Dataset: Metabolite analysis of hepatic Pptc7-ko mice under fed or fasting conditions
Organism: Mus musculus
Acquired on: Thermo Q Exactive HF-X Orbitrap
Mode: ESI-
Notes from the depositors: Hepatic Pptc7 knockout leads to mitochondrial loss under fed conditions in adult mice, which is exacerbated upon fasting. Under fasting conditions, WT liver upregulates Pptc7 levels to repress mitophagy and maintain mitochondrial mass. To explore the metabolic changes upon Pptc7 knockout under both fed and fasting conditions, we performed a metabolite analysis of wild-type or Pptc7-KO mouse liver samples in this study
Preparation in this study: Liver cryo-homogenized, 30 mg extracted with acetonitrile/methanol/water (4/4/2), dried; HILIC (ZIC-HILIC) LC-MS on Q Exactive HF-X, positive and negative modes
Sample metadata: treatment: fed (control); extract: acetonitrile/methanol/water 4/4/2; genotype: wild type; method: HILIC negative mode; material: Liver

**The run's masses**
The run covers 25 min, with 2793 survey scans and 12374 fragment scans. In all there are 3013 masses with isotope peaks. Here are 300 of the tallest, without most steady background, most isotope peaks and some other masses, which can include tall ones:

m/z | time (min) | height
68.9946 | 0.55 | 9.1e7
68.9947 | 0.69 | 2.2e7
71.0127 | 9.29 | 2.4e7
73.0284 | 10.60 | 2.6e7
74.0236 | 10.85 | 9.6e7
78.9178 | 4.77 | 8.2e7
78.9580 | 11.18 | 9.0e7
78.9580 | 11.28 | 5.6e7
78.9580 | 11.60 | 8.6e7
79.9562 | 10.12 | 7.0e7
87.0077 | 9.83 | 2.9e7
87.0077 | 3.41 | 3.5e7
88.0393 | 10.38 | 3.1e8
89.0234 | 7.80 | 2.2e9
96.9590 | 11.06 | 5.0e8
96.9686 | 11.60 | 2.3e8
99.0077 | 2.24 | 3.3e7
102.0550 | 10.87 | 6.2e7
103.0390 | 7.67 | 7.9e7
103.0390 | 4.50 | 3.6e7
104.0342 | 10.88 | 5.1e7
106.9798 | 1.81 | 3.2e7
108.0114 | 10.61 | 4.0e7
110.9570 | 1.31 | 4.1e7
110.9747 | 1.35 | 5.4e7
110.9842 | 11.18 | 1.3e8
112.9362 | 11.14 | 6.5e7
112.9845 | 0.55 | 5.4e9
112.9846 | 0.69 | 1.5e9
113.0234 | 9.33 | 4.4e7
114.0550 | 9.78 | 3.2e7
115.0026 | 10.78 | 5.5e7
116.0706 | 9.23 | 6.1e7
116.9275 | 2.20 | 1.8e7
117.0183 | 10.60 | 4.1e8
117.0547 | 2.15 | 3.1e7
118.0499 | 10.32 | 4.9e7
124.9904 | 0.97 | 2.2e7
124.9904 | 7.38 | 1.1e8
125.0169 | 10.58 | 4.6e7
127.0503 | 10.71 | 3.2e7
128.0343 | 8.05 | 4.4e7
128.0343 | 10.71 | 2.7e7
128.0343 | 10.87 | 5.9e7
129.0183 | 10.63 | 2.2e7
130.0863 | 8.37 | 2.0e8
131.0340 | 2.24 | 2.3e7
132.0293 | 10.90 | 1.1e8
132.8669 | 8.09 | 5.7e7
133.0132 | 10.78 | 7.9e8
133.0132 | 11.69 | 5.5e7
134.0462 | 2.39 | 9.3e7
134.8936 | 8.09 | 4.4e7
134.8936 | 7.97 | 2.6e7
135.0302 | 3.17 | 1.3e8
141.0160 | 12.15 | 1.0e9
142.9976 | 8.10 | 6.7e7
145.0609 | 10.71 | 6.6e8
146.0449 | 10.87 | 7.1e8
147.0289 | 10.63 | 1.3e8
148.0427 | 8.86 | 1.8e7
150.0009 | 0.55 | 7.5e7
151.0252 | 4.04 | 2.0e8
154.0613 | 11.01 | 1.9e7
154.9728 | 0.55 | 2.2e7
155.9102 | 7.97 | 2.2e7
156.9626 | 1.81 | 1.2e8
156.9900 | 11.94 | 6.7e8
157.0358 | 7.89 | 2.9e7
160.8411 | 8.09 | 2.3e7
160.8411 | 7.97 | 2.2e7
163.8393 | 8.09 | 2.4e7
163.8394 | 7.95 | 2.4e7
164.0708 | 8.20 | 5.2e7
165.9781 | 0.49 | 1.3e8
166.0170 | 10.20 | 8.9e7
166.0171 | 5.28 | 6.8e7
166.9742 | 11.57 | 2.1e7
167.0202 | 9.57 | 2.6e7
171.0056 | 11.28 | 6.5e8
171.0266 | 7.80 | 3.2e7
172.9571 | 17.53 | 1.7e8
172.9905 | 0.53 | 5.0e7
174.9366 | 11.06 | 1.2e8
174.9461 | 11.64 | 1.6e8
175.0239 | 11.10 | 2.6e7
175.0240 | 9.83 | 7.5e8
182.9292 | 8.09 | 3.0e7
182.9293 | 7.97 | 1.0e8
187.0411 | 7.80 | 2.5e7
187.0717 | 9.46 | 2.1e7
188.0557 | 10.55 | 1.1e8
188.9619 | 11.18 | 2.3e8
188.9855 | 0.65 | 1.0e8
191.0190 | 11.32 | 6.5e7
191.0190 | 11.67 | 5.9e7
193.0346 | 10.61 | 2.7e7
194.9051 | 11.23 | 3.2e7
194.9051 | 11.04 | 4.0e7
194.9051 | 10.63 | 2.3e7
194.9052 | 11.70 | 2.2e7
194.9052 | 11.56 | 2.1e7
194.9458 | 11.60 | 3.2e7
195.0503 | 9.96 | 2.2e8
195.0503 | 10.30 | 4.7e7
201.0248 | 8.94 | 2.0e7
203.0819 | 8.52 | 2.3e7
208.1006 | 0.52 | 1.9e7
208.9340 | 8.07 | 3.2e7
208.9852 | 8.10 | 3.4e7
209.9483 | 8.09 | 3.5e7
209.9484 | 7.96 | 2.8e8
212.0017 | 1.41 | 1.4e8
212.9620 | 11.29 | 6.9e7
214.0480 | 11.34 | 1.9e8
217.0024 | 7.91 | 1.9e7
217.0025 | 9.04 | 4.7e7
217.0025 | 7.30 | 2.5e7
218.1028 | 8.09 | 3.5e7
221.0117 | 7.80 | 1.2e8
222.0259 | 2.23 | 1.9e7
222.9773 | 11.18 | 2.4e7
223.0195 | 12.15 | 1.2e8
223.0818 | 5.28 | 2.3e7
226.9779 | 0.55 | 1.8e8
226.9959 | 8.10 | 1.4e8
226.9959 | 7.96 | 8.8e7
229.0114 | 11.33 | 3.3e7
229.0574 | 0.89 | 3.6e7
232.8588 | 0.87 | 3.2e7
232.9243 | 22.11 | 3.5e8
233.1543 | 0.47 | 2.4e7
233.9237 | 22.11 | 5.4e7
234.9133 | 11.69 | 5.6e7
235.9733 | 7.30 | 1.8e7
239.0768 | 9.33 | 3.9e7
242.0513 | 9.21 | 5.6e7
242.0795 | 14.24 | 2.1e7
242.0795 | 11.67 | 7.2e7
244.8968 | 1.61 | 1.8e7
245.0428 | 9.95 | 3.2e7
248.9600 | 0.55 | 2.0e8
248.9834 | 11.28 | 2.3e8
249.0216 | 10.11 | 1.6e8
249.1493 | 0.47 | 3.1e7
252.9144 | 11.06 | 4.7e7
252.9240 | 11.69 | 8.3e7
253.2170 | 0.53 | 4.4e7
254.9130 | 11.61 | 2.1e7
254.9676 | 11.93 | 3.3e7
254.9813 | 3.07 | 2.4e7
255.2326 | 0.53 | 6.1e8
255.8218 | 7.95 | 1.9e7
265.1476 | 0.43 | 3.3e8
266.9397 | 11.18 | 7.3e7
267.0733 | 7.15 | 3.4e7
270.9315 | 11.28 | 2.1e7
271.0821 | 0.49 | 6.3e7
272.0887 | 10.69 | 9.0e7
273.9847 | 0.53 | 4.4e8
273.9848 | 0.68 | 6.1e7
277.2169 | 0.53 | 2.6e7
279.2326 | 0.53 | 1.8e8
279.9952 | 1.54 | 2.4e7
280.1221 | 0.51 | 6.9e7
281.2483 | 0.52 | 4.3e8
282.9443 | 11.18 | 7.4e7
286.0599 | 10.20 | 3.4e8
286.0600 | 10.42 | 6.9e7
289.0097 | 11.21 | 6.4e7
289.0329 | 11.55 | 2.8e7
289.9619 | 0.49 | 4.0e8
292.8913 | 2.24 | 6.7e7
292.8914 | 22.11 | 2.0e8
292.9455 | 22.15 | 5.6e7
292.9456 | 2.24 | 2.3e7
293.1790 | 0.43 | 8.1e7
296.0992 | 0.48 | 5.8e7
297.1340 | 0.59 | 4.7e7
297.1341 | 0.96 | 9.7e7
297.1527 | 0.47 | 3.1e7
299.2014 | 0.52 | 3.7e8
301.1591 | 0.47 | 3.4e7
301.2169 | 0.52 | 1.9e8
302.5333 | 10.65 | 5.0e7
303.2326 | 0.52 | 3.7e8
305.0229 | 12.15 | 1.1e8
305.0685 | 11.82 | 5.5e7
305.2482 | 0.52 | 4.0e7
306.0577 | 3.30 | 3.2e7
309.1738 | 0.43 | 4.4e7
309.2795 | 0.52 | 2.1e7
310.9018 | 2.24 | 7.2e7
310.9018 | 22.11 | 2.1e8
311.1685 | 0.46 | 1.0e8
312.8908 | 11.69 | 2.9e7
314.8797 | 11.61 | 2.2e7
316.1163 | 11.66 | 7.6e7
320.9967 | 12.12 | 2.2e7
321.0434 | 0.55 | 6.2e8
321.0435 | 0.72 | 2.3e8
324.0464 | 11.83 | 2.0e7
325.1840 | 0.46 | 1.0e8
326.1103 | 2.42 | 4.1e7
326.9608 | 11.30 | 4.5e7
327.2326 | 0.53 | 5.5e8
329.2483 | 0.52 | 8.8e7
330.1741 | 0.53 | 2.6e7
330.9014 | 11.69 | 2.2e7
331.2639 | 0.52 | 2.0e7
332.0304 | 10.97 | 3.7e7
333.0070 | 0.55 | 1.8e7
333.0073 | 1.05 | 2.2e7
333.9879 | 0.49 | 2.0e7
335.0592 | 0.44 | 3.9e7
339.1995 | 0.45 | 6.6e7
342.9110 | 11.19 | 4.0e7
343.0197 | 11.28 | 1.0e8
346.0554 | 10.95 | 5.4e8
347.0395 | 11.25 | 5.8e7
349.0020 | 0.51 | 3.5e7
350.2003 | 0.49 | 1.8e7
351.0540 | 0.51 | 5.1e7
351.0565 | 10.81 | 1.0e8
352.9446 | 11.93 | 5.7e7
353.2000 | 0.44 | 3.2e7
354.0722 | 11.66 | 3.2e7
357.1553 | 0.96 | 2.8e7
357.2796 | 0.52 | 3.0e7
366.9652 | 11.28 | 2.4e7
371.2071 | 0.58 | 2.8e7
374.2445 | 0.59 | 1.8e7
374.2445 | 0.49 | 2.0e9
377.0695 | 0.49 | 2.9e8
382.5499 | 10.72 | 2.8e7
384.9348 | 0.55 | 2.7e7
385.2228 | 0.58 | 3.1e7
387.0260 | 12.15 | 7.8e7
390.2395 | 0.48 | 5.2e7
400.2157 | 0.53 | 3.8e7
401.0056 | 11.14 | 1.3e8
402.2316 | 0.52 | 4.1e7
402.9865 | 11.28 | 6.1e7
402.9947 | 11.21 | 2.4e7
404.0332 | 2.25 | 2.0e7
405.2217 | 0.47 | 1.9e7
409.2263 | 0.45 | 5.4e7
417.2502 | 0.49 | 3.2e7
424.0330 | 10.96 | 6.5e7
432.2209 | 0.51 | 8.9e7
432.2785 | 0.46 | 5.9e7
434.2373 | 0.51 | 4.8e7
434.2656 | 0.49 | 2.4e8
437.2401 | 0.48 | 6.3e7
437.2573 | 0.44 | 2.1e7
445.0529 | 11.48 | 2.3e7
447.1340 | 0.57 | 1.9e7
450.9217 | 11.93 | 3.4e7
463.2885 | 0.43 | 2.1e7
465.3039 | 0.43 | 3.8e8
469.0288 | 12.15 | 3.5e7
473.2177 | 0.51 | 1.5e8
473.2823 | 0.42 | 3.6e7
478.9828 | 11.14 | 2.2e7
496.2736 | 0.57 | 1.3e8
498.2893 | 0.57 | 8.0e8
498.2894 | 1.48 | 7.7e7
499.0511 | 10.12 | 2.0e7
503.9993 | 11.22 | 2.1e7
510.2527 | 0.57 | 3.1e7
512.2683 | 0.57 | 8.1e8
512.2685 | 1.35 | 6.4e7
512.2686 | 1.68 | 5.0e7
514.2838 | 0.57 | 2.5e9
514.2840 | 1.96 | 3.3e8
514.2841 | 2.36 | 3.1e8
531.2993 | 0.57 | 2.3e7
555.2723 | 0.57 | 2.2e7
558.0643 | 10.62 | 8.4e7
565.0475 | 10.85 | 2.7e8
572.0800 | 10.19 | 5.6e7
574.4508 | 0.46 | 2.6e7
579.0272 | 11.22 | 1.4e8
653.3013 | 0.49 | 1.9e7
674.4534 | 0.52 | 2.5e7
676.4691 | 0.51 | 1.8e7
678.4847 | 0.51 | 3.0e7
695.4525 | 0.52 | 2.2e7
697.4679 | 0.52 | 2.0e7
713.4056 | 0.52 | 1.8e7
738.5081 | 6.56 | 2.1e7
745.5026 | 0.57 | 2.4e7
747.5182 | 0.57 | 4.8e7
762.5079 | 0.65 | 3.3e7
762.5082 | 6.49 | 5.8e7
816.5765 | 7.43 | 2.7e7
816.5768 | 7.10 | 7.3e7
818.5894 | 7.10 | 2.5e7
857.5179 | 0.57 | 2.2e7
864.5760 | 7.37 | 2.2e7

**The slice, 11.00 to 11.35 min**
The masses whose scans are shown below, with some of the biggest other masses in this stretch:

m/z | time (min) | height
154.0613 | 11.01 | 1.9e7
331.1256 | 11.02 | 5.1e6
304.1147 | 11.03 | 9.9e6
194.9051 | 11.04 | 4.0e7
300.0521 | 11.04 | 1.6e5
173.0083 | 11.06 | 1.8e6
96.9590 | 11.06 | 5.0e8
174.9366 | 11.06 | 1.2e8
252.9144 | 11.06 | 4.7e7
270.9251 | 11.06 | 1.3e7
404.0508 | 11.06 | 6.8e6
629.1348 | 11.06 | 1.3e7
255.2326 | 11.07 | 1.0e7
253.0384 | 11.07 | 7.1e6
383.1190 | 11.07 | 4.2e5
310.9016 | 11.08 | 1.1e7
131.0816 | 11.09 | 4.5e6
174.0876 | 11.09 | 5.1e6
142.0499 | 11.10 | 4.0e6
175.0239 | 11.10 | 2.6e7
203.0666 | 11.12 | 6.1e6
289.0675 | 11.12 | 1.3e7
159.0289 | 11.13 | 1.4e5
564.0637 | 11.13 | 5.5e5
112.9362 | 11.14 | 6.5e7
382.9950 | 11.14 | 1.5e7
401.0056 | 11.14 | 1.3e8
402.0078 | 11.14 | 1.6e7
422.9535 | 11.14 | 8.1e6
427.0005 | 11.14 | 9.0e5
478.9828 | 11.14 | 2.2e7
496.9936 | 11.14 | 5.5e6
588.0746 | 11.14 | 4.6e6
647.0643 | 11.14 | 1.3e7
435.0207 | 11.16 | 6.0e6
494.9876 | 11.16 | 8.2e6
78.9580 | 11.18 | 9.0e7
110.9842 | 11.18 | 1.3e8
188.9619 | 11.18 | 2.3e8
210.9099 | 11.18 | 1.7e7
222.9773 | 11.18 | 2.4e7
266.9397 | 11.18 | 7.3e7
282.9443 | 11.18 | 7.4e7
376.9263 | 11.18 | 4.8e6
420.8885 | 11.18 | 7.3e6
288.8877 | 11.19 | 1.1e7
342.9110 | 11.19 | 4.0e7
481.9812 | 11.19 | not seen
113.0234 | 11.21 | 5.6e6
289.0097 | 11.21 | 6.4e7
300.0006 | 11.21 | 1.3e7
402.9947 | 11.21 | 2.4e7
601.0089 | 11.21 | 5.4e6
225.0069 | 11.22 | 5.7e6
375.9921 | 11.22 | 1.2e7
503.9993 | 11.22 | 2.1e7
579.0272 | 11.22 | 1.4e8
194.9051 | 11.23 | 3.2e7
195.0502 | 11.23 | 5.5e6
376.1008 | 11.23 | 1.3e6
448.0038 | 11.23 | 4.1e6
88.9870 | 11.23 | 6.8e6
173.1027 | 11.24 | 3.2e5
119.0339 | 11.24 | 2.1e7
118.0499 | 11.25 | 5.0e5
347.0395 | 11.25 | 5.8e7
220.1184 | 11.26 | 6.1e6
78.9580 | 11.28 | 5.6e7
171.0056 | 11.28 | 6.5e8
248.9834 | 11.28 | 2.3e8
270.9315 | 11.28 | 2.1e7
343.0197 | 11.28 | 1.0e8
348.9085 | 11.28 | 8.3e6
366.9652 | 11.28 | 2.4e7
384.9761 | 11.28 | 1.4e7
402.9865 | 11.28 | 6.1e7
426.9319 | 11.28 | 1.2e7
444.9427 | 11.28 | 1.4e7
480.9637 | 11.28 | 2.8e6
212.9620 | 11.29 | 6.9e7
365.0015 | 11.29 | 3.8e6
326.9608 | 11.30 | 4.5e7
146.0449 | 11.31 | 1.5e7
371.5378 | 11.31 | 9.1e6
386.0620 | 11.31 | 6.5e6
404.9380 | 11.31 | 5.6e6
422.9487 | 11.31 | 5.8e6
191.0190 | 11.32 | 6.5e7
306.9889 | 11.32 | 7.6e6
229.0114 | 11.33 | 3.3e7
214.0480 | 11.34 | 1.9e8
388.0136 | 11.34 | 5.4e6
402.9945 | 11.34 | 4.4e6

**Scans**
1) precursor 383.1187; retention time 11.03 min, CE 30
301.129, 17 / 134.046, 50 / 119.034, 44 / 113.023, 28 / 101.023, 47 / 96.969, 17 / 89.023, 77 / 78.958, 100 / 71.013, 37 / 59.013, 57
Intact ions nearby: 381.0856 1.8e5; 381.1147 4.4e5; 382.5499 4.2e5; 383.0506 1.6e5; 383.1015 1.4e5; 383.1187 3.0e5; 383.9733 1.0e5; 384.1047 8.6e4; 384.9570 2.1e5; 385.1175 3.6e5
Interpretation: Mass differences fit C12H20O10 to 59.013. The spectrum may be mixed.

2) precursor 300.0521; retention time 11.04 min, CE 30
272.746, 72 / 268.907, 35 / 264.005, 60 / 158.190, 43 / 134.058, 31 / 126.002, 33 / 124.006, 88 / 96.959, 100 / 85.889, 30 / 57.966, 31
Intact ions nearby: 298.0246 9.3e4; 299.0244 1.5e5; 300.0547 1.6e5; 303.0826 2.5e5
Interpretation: Tentative composition C9H11N5O5P-. Another ion of the same compound would help confirm this. Some main peaks are unassigned, so the spectrum may be mixed.

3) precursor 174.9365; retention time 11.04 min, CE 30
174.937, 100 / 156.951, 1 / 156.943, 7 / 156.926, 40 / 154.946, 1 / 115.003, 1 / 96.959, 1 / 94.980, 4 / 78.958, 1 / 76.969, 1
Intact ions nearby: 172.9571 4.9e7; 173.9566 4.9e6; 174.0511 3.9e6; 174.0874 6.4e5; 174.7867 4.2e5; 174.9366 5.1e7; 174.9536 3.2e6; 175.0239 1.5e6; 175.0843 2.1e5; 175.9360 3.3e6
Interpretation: Reads as inorganic or metal-containing ion. Estimated probability 0.80.

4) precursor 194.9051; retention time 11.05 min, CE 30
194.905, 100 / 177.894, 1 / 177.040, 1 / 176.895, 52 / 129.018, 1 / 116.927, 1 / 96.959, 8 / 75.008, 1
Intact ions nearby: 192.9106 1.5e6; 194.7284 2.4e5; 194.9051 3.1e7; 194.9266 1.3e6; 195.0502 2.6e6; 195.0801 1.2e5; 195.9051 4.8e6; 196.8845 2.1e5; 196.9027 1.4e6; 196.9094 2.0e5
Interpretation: Reads as inorganic or metal-containing ion. This scan alone may not settle the call. Estimated probability 0.78.

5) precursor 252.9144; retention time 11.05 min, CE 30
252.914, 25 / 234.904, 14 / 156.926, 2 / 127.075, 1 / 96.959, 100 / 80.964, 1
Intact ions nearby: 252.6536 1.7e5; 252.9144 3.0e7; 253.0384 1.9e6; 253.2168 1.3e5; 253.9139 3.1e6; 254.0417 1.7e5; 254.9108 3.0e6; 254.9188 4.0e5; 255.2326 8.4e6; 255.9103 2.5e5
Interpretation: Reads as inorganic or metal-containing ion. Estimated probability 0.80.

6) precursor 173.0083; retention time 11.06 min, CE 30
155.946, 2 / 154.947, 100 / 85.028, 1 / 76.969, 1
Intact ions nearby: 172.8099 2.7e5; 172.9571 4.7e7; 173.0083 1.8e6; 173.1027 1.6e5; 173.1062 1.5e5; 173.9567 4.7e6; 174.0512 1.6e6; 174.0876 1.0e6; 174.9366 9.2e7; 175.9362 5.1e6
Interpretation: Tentative composition C6H5O6-. Another ion of the same compound would help confirm this. Some main peaks are unassigned, so the spectrum may be mixed. The spectrum may be mixed.

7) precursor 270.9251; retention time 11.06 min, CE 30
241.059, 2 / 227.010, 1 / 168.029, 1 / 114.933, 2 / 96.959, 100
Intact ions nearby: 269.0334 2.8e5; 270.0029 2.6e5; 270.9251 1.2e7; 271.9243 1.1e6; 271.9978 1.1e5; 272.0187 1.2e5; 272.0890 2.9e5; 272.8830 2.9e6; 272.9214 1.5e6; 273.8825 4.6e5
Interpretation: Candidate ion formulas, none certain: C7H5Cl2O5S-, score 0.08.

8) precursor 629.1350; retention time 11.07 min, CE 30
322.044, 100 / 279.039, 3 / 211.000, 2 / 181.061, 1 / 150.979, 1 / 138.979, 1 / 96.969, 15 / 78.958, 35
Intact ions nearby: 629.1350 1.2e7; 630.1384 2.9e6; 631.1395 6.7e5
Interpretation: Candidate ion formulas, none certain: C20H30N4O17P-, score 0.44.

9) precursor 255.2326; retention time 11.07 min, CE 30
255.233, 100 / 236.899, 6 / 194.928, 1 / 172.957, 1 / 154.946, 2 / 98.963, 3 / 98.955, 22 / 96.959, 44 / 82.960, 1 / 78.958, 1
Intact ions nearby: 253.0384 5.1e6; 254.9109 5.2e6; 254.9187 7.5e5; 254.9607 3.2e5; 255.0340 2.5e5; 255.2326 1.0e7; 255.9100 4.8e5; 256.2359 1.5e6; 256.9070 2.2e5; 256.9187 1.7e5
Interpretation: Tentative composition C16H31O2-.

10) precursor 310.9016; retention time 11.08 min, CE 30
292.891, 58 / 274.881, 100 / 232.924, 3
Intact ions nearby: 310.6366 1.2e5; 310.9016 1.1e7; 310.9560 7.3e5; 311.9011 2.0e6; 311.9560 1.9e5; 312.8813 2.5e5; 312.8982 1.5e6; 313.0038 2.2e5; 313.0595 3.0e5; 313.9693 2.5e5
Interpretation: Tentative composition C5H5Cl2O9S-. Another ion of the same compound would help confirm this. Estimated probability 0.67.
Fragment ions:
- 292.891 = C5H3Cl2O8S- loss of H2O
- 274.881 = C5HCl2O7S- loss of 2 H2O

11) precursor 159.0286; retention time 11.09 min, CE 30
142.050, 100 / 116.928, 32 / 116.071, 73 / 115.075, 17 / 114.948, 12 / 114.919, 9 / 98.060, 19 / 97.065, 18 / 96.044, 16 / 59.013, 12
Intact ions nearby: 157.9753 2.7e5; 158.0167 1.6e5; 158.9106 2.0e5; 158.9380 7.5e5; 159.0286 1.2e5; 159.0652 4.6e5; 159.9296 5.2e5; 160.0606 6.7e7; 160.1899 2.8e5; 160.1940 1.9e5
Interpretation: Tentative composition C6H7O5-. Some main peaks are unassigned, so the spectrum may be mixed. The spectrum may be mixed.

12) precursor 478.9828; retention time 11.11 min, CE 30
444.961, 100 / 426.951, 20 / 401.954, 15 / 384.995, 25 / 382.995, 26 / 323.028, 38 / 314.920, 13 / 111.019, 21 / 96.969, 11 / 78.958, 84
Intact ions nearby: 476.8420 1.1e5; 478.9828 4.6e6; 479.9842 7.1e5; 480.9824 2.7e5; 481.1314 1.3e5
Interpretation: Reads as inorganic or metal-containing ion. Estimated probability 0.80.

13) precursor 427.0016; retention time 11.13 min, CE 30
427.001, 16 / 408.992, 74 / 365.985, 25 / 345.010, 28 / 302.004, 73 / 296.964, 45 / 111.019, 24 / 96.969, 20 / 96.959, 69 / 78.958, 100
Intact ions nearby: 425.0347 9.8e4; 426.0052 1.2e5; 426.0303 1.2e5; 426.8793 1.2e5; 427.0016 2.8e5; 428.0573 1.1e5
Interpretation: Reads as inorganic or metal-containing ion. Estimated probability 0.80.

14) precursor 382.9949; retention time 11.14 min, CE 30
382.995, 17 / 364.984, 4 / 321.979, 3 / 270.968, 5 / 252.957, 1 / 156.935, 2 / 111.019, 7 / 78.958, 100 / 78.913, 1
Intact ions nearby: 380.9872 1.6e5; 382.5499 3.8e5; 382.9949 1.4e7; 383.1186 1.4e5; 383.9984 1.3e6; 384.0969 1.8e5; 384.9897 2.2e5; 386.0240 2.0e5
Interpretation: Reads as inorganic or metal-containing ion. Estimated probability 0.80.

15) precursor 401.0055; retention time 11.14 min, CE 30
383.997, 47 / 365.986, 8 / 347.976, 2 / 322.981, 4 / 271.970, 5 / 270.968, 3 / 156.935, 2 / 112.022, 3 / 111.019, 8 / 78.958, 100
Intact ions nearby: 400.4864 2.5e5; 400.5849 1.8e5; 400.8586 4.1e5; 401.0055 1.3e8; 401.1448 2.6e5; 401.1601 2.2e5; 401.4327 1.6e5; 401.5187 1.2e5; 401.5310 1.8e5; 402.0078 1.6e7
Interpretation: Reads as inorganic or metal-containing ion. Estimated probability 0.80.

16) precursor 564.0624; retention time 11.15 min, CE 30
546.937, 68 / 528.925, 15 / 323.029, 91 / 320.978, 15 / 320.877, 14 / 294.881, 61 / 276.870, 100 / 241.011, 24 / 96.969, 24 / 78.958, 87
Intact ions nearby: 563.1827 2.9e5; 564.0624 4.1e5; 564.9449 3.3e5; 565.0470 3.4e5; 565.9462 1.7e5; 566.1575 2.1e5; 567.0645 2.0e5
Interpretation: Composition C15H24N3O16P2-; not identified further.

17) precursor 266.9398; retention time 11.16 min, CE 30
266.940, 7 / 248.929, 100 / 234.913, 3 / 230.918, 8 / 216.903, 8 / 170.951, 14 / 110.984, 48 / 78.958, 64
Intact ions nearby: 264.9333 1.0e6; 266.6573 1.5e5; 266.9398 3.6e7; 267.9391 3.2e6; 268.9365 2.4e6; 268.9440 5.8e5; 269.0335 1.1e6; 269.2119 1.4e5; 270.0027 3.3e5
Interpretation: Reads as inorganic or metal-containing ion. Estimated probability 0.80.

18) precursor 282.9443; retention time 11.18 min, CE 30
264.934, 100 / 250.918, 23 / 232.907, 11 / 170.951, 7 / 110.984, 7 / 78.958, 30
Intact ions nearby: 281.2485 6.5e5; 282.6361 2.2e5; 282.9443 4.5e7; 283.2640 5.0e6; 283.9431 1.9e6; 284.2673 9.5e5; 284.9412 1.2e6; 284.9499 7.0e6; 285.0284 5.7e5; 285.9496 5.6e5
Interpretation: Reads as inorganic or metal-containing ion. Estimated probability 0.80.

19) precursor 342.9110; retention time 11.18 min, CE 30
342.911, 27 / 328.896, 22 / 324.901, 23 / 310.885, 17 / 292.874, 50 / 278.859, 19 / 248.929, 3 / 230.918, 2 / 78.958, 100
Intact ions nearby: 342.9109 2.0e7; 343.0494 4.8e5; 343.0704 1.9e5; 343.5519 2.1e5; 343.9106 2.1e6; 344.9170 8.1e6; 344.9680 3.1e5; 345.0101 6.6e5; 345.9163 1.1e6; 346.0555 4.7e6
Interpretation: Reads as inorganic or metal-containing ion. Estimated probability 0.80.

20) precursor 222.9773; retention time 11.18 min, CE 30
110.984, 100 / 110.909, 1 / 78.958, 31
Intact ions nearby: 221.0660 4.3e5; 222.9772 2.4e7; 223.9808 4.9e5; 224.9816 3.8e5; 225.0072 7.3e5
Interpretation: Reads as inorganic or metal-containing ion. This scan alone may not settle the call. Estimated probability 0.78.

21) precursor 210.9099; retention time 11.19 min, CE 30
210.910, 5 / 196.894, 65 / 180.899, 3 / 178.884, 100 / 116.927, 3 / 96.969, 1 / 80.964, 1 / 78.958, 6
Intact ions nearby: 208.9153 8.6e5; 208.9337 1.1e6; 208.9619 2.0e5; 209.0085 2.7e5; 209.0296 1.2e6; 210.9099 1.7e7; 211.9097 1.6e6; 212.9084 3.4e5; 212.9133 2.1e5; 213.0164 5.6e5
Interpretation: Reads as inorganic or metal-containing ion. Estimated probability 0.80.

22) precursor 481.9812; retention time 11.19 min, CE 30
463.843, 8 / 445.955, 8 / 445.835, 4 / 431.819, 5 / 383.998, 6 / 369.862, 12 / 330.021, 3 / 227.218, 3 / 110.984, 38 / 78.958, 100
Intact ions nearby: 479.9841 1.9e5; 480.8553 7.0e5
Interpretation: Reads as inorganic or metal-containing ion. Estimated probability 0.65.

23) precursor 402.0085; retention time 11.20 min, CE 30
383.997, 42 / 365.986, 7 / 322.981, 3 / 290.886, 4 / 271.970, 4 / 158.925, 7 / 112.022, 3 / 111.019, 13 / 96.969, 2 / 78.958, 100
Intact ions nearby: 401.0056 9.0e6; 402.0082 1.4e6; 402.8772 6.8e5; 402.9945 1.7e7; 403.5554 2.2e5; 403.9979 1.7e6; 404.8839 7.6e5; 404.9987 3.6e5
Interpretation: Reads as inorganic or metal-containing ion. Estimated probability 0.80.

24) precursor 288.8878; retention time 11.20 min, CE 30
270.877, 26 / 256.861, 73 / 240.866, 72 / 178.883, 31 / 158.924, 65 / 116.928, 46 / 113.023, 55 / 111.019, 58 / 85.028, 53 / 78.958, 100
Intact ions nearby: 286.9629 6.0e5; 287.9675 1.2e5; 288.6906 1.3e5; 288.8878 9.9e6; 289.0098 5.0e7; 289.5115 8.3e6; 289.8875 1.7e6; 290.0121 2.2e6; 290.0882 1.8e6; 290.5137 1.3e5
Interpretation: Not annotated. The spectrum may be mixed.

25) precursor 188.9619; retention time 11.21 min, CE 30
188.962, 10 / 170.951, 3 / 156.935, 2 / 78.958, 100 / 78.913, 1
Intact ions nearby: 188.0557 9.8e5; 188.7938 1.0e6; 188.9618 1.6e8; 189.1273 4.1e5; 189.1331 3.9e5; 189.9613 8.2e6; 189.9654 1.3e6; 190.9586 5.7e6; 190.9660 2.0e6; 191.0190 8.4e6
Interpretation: Tentative composition C2H6O6PS-. Estimated probability 0.69.
Structure candidates for C2H7O6PS [M-H]-, most likely first:
- 0.18 methoxysulfonylmethylphosphonic acid, COS(=O)(=O)CP(=O)(O)O
- 0.06 COP(=O)(O)CS(=O)(=O)O (in silico)
- 0.76 none of these
Fragment ions:
- 188.962 = precursor
- 78.958 = O3P-

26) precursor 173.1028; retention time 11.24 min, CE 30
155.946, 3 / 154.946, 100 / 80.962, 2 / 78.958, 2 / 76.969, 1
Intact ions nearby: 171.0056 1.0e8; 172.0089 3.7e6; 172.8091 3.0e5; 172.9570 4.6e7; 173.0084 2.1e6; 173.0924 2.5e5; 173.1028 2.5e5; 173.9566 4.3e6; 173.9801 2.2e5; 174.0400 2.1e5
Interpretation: Ion C6H13N4O2-, likely [M-H]- of C6H14N4O2; structure open. Some main peaks are unassigned, so the spectrum may be mixed. The spectrum may be mixed.

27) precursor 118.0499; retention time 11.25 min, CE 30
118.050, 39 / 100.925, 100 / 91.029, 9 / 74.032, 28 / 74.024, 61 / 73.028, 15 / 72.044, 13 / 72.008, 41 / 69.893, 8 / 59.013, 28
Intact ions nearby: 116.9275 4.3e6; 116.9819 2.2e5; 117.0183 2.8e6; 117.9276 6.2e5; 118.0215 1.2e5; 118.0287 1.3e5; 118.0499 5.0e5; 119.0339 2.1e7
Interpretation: Composition C4H8NO3-; not identified further. Estimated probability 1.00. The spectrum may be mixed.
Fragment ions:
- 118.050 = precursor
- 74.024 = C2H4NO2- loss of C2H4O
- 73.028 = C3H5O2- loss of CH3NO
- 72.044 = C3H6NO- loss of CH2O2
- 72.008 = C2H2NO2- loss of C2H6O
- 59.013 = C2H3O2- loss of C2H5NO

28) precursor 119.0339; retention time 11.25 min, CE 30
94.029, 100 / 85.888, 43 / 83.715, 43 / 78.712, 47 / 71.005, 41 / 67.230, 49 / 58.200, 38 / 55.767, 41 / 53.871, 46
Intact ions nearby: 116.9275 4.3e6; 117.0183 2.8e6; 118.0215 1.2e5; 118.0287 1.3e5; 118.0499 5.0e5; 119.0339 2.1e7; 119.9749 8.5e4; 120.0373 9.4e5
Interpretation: Tentative composition C4H7O4-. Another ion of the same compound would help confirm this. Some main peaks are unassigned, so the spectrum may be mixed.

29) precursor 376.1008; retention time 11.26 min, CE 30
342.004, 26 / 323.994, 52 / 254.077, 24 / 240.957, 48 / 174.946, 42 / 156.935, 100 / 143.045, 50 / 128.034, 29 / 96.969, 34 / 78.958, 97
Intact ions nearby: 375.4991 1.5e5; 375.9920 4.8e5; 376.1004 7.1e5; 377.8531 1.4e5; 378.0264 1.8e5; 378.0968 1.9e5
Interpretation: Unknown.

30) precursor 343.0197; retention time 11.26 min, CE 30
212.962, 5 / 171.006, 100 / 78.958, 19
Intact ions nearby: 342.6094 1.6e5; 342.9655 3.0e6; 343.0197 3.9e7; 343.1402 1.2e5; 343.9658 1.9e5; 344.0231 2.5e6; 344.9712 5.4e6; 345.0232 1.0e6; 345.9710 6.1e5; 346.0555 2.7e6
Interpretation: Tentative composition C6H17O12P2-. Estimated probability 0.86.
Fragment ions:
- 171.006 = C3H8O6P-
- 78.958 = O3P-

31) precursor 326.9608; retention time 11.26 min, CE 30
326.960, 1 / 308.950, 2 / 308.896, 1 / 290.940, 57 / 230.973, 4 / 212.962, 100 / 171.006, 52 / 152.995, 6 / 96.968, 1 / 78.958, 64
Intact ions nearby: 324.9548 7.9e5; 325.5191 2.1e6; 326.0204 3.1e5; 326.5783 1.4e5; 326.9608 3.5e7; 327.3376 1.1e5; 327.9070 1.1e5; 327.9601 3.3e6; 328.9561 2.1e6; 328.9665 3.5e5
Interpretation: Reads as inorganic or metal-containing ion. Estimated probability 0.80.

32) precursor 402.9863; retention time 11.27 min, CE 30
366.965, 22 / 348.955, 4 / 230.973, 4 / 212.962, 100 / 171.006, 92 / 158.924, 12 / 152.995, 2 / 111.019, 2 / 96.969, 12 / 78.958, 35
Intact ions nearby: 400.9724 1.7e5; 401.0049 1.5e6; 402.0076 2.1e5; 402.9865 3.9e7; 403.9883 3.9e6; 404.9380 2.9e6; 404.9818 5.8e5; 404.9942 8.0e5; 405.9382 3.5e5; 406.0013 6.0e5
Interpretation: Reads as inorganic or metal-containing ion. Estimated probability 0.80.

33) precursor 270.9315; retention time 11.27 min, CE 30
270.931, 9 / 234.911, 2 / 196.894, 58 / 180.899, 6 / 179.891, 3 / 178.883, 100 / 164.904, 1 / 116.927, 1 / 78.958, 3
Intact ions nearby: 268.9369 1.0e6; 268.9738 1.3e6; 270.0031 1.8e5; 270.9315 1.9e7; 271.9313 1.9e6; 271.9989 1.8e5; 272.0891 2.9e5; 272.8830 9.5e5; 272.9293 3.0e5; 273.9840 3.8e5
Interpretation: Reads as inorganic or metal-containing ion. Estimated probability 0.80.

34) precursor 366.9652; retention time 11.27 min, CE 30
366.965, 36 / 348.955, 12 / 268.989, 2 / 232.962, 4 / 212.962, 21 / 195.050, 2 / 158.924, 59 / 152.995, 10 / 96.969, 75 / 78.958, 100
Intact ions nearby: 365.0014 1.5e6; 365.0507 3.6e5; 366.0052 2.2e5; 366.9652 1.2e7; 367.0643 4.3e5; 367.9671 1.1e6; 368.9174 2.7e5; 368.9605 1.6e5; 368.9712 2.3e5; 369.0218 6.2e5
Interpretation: Reads as inorganic or metal-containing ion. Estimated probability 0.80.

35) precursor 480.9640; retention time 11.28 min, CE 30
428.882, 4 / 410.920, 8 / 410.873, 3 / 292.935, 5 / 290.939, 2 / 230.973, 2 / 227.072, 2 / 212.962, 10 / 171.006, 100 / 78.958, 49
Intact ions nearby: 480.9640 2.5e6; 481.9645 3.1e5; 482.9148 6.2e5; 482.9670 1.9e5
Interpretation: Reads as inorganic or metal-containing ion. Estimated probability 0.80.

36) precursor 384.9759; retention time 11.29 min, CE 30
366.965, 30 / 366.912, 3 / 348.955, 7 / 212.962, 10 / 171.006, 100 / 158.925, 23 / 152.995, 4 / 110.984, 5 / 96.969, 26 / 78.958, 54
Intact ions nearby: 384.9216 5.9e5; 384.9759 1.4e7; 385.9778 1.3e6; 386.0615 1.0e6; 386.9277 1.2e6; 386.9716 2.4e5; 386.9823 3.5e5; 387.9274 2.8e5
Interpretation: Reads as inorganic or metal-containing ion. Estimated probability 0.80.

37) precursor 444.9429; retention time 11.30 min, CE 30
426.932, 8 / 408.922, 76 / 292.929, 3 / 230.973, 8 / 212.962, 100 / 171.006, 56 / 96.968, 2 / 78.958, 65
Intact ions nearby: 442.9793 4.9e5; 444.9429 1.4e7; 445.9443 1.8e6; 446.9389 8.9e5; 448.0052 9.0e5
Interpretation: Reads as inorganic or metal-containing ion. Estimated probability 0.80.

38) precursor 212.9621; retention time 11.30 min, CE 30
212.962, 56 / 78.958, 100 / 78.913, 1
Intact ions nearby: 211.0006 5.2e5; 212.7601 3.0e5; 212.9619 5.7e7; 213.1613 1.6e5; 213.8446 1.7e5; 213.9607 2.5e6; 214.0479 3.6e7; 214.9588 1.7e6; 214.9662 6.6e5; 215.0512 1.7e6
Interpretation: Reads as inorganic or metal-containing ion. This scan alone may not settle the call. Estimated probability 0.78.

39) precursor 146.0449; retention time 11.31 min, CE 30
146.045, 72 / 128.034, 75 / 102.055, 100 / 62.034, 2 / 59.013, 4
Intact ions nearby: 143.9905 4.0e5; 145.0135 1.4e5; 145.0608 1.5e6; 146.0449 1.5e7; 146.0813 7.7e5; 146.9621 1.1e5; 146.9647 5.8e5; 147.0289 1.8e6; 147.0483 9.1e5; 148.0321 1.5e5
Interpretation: [M-H]- of C5H9NO4, probably glutamic acid, NC(CCC(=O)O)C(=O)O. Estimated probability 0.87. Class: Carboxylic acids and derivatives.
Structure candidates for C5H9NO4 [M-H]-, most likely first:
- 0.87 glutamic acid, NC(CCC(=O)O)C(=O)O
- 0.13 none of these
Fragment ions:
- 146.045 = precursor
- 128.034 = C5H6NO3- loss of H2O
- 102.055 = C4H8NO2- loss of CO2
- 59.013 = C2H3O2- acetate or sugar cross-ring ion

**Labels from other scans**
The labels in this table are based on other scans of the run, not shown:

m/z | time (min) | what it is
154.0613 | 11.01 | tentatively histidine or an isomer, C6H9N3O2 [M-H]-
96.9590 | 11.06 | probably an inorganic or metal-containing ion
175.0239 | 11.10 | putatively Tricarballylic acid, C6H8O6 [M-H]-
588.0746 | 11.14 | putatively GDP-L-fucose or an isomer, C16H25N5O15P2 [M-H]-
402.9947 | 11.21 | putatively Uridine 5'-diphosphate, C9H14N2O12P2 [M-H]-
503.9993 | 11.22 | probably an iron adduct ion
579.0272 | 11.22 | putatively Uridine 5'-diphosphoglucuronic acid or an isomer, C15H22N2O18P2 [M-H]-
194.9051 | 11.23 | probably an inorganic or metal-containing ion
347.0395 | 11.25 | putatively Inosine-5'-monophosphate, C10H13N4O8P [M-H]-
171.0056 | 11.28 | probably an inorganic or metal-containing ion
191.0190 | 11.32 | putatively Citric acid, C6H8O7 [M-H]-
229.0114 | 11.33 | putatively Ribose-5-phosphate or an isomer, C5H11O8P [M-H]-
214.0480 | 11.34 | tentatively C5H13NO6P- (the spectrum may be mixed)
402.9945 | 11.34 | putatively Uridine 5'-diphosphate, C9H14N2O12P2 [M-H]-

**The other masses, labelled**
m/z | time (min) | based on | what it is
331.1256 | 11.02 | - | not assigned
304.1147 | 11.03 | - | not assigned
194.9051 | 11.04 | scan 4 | probably an inorganic or metal-containing ion
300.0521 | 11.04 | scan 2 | tentatively C9H11N5O5P- (the spectrum may be mixed)
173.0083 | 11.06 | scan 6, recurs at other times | tentatively C6H5O6- (the spectrum may be mixed) (perhaps background, or a peak's tail)
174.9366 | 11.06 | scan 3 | probably an inorganic or metal-containing ion
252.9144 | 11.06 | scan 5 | probably an inorganic or metal-containing ion
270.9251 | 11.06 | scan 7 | not assigned
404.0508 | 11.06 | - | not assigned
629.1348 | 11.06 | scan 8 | not assigned
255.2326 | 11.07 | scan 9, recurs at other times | tentatively C16H31O2- (perhaps background, or a peak's tail)
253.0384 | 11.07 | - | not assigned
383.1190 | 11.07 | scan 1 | not assigned
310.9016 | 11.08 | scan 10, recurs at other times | tentatively C5H5Cl2O9S- (perhaps background, or a peak's tail)
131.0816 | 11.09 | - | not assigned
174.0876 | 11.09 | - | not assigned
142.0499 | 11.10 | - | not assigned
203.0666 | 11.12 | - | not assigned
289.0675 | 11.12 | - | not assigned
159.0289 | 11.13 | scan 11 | tentatively C6H7O5- (the spectrum may be mixed)
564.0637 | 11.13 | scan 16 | probably C15H24N3O16P2-
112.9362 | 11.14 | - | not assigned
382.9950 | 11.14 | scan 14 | probably an inorganic or metal-containing ion
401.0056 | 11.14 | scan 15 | probably an inorganic or metal-containing ion
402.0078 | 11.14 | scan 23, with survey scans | probably an isotope peak of 401.0056
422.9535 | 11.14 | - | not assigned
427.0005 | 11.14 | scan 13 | probably an inorganic or metal-containing ion
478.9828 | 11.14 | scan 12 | probably an inorganic or metal-containing ion
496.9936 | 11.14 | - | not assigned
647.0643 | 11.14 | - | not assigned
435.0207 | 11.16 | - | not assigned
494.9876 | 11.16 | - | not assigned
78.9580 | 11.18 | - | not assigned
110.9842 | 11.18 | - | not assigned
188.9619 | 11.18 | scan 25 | tentatively C2H6O6PS-
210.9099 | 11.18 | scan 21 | probably an inorganic or metal-containing ion
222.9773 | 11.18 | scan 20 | probably an inorganic or metal-containing ion
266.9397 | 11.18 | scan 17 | probably an inorganic or metal-containing ion
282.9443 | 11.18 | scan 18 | probably an inorganic or metal-containing ion
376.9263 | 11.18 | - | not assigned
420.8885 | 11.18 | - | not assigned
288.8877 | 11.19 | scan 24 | not assigned
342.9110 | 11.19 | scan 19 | probably an inorganic or metal-containing ion
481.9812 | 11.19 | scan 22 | probably an inorganic or metal-containing ion (not in the survey scan, so doubtful)
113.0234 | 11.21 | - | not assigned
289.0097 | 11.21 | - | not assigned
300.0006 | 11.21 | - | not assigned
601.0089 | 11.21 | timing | probably [M+Na-2H]- of the molecule that gives 579.0272 (putatively Uridine 5'-diphosphoglucuronic acid or an isomer)
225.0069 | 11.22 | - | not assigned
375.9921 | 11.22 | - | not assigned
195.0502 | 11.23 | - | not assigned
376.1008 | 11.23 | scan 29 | not assigned
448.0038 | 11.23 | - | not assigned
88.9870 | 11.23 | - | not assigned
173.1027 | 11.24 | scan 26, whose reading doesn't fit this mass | not assigned
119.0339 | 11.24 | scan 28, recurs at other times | tentatively C4H7O4- (the spectrum may be mixed) (perhaps background, or a peak's tail)
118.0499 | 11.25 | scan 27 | C4H8NO3- (the spectrum may be mixed)
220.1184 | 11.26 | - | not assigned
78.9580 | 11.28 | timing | probably an in-source fragment of the molecule that gives 343.0197 (tentatively C6H17O12P2-)
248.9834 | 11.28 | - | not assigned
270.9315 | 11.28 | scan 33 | probably an inorganic or metal-containing ion
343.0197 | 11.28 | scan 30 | tentatively C6H17O12P2-
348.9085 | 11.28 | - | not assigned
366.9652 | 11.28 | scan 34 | probably an inorganic or metal-containing ion
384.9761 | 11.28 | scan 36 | probably an inorganic or metal-containing ion
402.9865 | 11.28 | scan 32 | probably an inorganic or metal-containing ion
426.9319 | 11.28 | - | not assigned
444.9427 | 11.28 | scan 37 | probably an inorganic or metal-containing ion
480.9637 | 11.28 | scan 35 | probably an inorganic or metal-containing ion
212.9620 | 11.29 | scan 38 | probably an inorganic or metal-containing ion
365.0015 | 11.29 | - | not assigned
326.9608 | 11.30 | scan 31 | probably an inorganic or metal-containing ion
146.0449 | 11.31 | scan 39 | likely glutamic acid, C5H9NO4 [M-H]-
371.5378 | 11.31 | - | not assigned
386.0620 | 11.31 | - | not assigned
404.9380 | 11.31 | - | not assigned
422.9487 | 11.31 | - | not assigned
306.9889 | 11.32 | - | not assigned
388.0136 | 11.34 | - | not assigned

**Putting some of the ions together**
- At 11.22 min, 2 masses probably come from one molecule, putatively Uridine 5'-diphosphoglucuronic acid or an isomer (C15H22N2O18P2): 579.0272 [M-H]- and 601.0089 [M+Na-2H]-.